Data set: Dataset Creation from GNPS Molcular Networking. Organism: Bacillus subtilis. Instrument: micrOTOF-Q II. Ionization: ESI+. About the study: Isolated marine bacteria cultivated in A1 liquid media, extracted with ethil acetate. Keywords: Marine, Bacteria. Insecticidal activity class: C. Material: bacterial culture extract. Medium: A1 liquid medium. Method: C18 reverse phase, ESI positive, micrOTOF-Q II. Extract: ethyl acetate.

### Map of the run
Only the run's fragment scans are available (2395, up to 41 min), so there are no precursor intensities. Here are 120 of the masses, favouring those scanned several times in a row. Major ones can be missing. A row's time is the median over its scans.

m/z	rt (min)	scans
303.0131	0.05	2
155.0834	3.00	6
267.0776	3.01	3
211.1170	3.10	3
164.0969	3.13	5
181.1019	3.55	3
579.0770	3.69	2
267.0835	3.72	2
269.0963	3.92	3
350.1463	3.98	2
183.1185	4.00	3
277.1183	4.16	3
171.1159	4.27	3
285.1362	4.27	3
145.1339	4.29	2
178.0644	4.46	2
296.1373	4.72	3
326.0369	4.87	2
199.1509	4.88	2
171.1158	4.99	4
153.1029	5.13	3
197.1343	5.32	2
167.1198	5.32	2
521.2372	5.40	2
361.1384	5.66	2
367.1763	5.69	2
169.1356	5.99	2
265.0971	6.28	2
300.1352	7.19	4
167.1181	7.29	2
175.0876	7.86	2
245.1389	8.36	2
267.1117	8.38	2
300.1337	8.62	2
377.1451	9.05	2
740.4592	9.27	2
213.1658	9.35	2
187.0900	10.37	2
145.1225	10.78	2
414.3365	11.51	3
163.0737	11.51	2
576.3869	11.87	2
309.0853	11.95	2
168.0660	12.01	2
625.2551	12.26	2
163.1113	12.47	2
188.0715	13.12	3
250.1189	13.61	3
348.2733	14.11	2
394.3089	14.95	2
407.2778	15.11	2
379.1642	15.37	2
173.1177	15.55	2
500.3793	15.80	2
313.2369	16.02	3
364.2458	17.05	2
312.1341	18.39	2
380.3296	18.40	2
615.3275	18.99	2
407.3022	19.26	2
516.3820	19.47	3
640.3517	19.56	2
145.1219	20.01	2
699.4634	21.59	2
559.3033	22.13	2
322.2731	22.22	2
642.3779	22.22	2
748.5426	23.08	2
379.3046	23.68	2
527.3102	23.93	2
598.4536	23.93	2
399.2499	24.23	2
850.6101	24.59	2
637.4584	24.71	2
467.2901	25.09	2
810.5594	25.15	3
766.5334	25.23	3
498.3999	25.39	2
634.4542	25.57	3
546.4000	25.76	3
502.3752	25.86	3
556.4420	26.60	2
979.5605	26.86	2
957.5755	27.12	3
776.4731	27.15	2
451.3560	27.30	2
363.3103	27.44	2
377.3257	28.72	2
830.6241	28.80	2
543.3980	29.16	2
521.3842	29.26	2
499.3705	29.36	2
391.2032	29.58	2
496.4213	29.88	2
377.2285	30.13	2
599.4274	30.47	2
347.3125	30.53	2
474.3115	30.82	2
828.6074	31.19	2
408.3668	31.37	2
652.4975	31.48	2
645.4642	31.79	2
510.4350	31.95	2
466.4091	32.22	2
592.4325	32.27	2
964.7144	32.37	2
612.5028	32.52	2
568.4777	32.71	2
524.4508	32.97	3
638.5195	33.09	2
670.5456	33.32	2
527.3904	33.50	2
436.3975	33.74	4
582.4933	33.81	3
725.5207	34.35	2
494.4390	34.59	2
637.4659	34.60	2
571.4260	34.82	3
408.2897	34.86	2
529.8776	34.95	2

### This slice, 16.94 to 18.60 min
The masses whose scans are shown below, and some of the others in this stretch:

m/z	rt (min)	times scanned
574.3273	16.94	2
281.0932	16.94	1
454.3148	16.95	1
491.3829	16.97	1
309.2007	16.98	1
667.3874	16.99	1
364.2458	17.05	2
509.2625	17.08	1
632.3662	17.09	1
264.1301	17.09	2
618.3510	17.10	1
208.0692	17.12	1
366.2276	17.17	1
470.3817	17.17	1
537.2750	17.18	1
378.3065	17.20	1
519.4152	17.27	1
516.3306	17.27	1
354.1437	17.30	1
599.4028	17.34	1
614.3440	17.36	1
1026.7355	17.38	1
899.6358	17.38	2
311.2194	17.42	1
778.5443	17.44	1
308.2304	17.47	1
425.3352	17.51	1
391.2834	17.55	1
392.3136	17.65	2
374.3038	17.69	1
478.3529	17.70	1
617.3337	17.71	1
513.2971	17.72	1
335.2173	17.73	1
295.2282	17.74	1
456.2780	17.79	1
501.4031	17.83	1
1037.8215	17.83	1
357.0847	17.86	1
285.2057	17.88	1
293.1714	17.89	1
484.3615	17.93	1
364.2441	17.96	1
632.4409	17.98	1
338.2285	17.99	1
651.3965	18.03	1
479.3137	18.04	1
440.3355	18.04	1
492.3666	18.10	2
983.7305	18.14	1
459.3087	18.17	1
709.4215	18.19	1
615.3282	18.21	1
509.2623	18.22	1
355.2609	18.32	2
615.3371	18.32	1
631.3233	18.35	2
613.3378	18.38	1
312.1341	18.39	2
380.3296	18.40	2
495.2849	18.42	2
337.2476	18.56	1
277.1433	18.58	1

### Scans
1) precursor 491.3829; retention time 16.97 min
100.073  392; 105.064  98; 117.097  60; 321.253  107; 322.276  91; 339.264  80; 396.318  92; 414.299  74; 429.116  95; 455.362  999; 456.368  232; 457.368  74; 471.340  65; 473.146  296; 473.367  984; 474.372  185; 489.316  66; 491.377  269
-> Neutral losses: H2O to 473.367, 2 H2O to 455.362. Small ions: 105.064 C3H9N2O2+.

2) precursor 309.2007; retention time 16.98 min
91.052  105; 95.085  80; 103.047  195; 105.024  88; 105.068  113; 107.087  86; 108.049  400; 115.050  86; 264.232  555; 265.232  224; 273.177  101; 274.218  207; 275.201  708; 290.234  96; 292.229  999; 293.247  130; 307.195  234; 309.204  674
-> Neutral losses: 2 H2O to 273.177. Small ions: 107.087 C8H11+.

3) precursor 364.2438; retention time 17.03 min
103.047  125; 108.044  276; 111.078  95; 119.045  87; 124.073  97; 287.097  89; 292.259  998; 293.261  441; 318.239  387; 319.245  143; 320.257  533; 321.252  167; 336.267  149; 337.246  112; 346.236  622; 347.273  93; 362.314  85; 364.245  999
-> Neutral losses: CH2O2 to 318.239. Candidate ion formulas, none certain: C19H35NNaO4+ 0.08.

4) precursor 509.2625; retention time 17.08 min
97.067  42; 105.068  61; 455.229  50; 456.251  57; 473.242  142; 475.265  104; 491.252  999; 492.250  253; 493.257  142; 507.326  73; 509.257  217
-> Neutral losses: H2O to 491.252, 2 H2O to 473.242. Candidate ion formulas, none certain: C24H37N4O8+ 0.15.

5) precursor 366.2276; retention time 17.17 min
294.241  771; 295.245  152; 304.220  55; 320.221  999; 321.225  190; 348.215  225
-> Ion C20H32NO5+, likely [M+H]+ of C20H31NO5; structure open.
Fragment ions: 348.215 = C20H30NO4+ loss of H2O; 320.221 = C19H30NO3+ loss of CH2O2; 294.241 = C18H32NO2+ loss of C2O3

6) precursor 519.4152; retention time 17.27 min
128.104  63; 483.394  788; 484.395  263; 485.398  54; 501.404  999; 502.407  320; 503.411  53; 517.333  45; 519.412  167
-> Ion C31H55N2O4+, likely [M+H]+ of C31H54N2O4; structure open. Class: Steroids and steroid derivatives.
Candidates for C31H54N2O4 [M+H]+, with the chance of each: CC(=O)NCCCCCNC(=O)CCC(C)C1CCC2C3CCC4CC(O)CCC4(C)C3CC(O)C12C (in silico), p=16%; other, p=84%
Fragment ions: 519.412 = C31H55N2O4+ precursor; 501.404 = C31H53N2O3+ loss of H2O; 483.394 = C31H51N2O2+ loss of 2 H2O

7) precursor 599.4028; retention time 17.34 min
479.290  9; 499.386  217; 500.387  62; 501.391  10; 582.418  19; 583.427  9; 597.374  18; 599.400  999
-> Tentative composition C33H56N2NaO6+. This ion alone may not settle the call.

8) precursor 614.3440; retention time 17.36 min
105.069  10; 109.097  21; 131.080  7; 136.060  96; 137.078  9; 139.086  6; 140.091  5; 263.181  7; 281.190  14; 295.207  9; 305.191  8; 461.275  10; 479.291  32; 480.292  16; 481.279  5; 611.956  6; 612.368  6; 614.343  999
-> Tentative composition C29H49KN7O5+.
Candidates for C29H49N7O5 [M+K]+, with the chance of each: CC(C)CCCCCCCCCCCCC(=O)NCC(=O)NC1C(C)OC(Nc2ncnc3nc[nH]c23)C(O)C1O, p=44%; other, p=56%
Fragment ions: 614.343 = C29H49KN7O5+ precursor; 140.091 = C5H10N5+; 131.080 = C5H11N2O2+; 105.069 = C8H9+

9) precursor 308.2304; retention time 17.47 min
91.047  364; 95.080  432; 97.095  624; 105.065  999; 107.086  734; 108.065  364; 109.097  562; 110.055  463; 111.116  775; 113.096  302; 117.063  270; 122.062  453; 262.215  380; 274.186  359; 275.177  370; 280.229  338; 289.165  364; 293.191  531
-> Small ions: 111.116 C8H15+, 107.086 C8H11+.

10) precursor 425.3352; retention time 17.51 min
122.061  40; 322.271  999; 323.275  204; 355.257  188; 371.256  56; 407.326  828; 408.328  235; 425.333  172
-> Candidate ion formulas, none certain: C24H45N2O4+ 0.61. The first would be C24H44N2O4 as [M+H]+. Assuming C24H45N2O4+: fragment formulas: 407.326 C24H43N2O3+, 355.257 C19H35N2O4+, 322.271 C20H36NO2+, 122.061 C7H8NO+.

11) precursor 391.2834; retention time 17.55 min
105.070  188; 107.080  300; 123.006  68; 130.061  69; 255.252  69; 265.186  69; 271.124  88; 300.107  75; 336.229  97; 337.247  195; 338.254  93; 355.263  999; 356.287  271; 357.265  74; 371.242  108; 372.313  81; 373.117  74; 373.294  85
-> Tentative composition C24H39O4+. Class: Steroids and steroid derivatives.
Fragment ions: 355.263 = C24H35O2+ loss of 2 H2O; 105.070 = C8H9+

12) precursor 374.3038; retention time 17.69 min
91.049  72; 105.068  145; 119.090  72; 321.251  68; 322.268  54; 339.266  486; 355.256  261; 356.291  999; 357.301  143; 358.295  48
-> The ion is C24H40NO2+. Class: Steroids and steroid derivatives.
Candidates, with the chance of each: CC(CCC(N)=O)C1CCC2C3CC=C4CC(O)CCC4(C)C3CCC12C as [M+H]+, p=47%; CC(CCC(N)=O)C1CCC2C3CCC4CC(O)CCC4(C)C3CC(O)C12C as [M+H-H2O]+, p=12%; other, p=41%
Fragment ions: 356.291 = C24H38NO+ loss of H2O; 339.266 = C24H35O+ loss of H2O + NH3

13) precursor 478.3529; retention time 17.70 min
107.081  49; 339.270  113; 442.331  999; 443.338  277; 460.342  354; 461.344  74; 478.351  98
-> Ion C28H48NO5+, likely [M+H]+ of C28H47NO5; structure open. Class: Steroids and steroid derivatives.
Fragment ions: 478.351 = C28H48NO5+ precursor; 460.342 = C28H46NO4+ loss of H2O; 442.331 = C28H44NO3+ loss of 2 H2O

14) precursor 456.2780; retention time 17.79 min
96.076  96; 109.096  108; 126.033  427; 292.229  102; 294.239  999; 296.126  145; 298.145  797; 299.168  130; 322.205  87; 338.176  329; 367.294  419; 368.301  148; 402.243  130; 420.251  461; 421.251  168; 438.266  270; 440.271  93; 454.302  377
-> Neutral losses: H2O to 438.266, 3 H2O to 402.243.

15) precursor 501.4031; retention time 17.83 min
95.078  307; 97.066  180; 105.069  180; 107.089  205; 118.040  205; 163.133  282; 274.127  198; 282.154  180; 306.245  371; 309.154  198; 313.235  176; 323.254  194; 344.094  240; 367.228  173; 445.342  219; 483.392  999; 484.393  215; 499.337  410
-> Neutral losses: H2O to 483.392. Small ions: 97.066 C6H9O+.

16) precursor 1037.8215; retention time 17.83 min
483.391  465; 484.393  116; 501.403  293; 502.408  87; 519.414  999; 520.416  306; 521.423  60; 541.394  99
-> Ion C62H109N4O8+, likely [2M+H]+ of C31H54N2O4; structure open. Class: Steroids and steroid derivatives. This ion alone may not settle the call.

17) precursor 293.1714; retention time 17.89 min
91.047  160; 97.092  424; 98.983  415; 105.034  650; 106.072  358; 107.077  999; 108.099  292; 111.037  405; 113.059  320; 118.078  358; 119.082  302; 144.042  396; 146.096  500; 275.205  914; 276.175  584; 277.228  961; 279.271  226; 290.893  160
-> Small ions: 146.096 C10H12N+.

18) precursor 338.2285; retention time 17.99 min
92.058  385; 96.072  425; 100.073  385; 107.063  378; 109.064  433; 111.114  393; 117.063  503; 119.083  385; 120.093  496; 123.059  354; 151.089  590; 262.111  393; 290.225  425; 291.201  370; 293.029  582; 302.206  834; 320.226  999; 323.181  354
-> Neutral losses: 2 H2O to 302.206, CH4S to 290.225.

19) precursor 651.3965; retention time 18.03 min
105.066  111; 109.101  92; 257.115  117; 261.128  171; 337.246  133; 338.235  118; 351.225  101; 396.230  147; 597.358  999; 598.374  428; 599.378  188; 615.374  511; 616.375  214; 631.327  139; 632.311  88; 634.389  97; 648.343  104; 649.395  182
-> Neutral losses: 2 H2O to 615.374, 3 H2O to 597.358.

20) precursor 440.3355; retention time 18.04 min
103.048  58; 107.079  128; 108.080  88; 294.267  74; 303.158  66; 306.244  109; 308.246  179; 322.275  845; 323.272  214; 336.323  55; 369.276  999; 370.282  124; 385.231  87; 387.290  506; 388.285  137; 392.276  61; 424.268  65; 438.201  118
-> Tentative composition C25H46NO5+. Class: Steroids and steroid derivatives.
Fragment ions: 392.276 = C23H38NO4+; 388.285 = C24H38NO3+; 387.290 = C25H39O3+ loss of 2 H2O + NH3; 369.276 = C25H37O2+; 336.323 = C22H42NO+ loss of C3H4O4; 323.272 = C24H35+; 322.275 = C20H36NO2+ loss of C5H10O3; 306.244 = C19H32NO2+ loss of C6H14O3

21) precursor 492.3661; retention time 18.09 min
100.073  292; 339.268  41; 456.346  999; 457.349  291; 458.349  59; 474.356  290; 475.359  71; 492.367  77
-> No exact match. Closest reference: Lys-DCA, CC(CCC(=O)NC(CCCCN)C(=O)O)C1CCC2C3CCC4CC(O)CCC4(C)C3CC(O)C12C ([M+H]+ 521.3949), shifted by -29.0265 (-CH3N). Likely C29H49NO5, observed as [M+H]+. Treat the relationship as a lead only.
Fragment ions: 492.367 = C29H50NO5+ precursor; 474.356 = C29H48NO4+ loss of H2O; 456.346 = C29H46NO3+ loss of 2 H2O

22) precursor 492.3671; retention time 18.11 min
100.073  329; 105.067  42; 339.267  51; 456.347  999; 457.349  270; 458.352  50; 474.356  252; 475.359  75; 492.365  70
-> Ion C29H50NO5+, likely [M+H]+ of C29H49NO5; structure open. Class: Steroids and steroid derivatives.
Candidates for C29H49NO5 [M+H]+, with the chance of each: CC(CCC(=O)NCCCCC(=O)O)C1CCC2C3CC(O)C4CC(O)CCC4(C)C3CCC12C (in silico), p=6%; Val-UDCA, CC(C)C(NC(=O)CCC(C)C1CCC2C3C(O)CC4CC(O)CCC4(C)C3CCC12C)C(=O)O, p=4%; other, p=90%
Fragment ions: 492.365 = C29H50NO5+ precursor; 474.356 = C29H48NO4+ loss of H2O; 456.347 = C29H46NO3+ loss of 2 H2O

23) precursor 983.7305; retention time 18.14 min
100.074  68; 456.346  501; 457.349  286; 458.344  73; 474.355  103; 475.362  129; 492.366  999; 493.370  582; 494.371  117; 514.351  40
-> Appears at about the same time as scan 21, and the two masses fit one molecule, C29H49NO5, as [M+H]+ there and [2M+H]+ here. So this ion is probably C58H99N2O10+.
Fragment ions: 492.366 = C29H50NO5+; 474.355 = C29H48NO4+; 456.346 = C29H46NO3+; 100.074 = C5H10NO+

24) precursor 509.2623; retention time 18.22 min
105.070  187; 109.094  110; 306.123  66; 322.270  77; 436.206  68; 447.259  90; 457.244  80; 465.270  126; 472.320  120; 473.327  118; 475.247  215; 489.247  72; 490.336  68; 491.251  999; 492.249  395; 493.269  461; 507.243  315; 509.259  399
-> Neutral losses: H2O to 491.251, CO2 to 465.270.

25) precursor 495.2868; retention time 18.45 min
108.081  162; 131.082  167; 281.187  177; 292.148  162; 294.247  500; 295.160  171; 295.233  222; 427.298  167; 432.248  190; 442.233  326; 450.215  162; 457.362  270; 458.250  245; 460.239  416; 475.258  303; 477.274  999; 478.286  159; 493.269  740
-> Neutral losses: H2O to 477.274. Small ions: 108.081 C7H10N+.

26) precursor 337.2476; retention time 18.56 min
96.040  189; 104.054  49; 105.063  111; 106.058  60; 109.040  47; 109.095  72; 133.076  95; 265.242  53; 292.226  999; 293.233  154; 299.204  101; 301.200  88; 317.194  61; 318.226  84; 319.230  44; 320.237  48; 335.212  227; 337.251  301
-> Neutral losses: CH3NO to 292.226. Candidate ion formulas, none certain: C19H33N2O3+ 0.14.

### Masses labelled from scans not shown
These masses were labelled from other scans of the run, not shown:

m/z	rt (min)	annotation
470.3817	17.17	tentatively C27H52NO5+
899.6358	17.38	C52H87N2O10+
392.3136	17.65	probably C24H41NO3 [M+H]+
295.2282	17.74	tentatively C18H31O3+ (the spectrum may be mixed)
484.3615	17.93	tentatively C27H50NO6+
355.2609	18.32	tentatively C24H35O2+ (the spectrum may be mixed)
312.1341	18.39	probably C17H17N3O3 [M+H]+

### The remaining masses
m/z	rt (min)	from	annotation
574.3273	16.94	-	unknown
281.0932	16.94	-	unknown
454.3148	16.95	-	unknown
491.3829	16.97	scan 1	unknown
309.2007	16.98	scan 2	unknown
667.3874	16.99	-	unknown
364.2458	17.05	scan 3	unknown
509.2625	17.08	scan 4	unknown
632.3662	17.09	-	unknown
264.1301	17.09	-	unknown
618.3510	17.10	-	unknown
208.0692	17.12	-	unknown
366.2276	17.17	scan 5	probably C20H31NO5 [M+H]+
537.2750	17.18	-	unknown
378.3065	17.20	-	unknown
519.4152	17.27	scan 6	probably C31H54N2O4 [M+H]+
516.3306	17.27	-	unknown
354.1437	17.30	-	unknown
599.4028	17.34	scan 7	tentatively C33H56N2NaO6+
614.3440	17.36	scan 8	tentatively C29H49KN7O5+
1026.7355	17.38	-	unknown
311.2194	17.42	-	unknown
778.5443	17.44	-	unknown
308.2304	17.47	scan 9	unknown
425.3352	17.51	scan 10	unknown
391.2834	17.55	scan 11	tentatively C24H39O4+
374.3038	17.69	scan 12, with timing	probably [M+H-H2O]+ of the molecule that gives 392.3136 (C24H41NO3)
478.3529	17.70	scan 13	probably C28H47NO5 [M+H]+
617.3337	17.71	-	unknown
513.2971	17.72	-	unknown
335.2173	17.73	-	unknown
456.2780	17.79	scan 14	unknown
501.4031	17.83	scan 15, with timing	probably [M+H-H2O]+ of the molecule that gives 1037.8215 (C31H54N2O4)
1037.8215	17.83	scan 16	probably C31H54N2O4 [2M+H]+
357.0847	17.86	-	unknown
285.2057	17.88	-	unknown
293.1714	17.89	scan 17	unknown
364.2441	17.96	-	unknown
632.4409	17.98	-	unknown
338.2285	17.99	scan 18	unknown
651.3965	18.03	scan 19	unknown
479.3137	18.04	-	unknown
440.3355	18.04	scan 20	tentatively C25H46NO5+
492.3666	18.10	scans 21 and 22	probably C29H49NO5 [M+H]+
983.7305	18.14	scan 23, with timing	probably [2M+H]+ of the molecule that gives 492.3666 (C29H49NO5)
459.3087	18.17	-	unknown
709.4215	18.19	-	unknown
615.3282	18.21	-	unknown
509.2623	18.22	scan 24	unknown
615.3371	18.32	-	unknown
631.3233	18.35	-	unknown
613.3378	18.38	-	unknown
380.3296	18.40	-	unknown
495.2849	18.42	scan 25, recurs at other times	unknown (perhaps background, or a peak's tail)
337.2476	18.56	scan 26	unknown
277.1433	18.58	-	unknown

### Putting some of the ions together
- At 17.65 min, 2 masses probably come from one molecule, C24H41NO3: 392.3136 [M+H]+ and 374.3038 [M+H-H2O]+.
- At 17.83 min, 2 masses probably come from one molecule, C31H54N2O4: 1037.8215 [2M+H]+ and 501.4031 [M+H-H2O]+.
- At 18.10 min, 2 masses probably come from one molecule, C29H49NO5: 492.3666 [M+H]+ and 983.7305 [2M+H]+.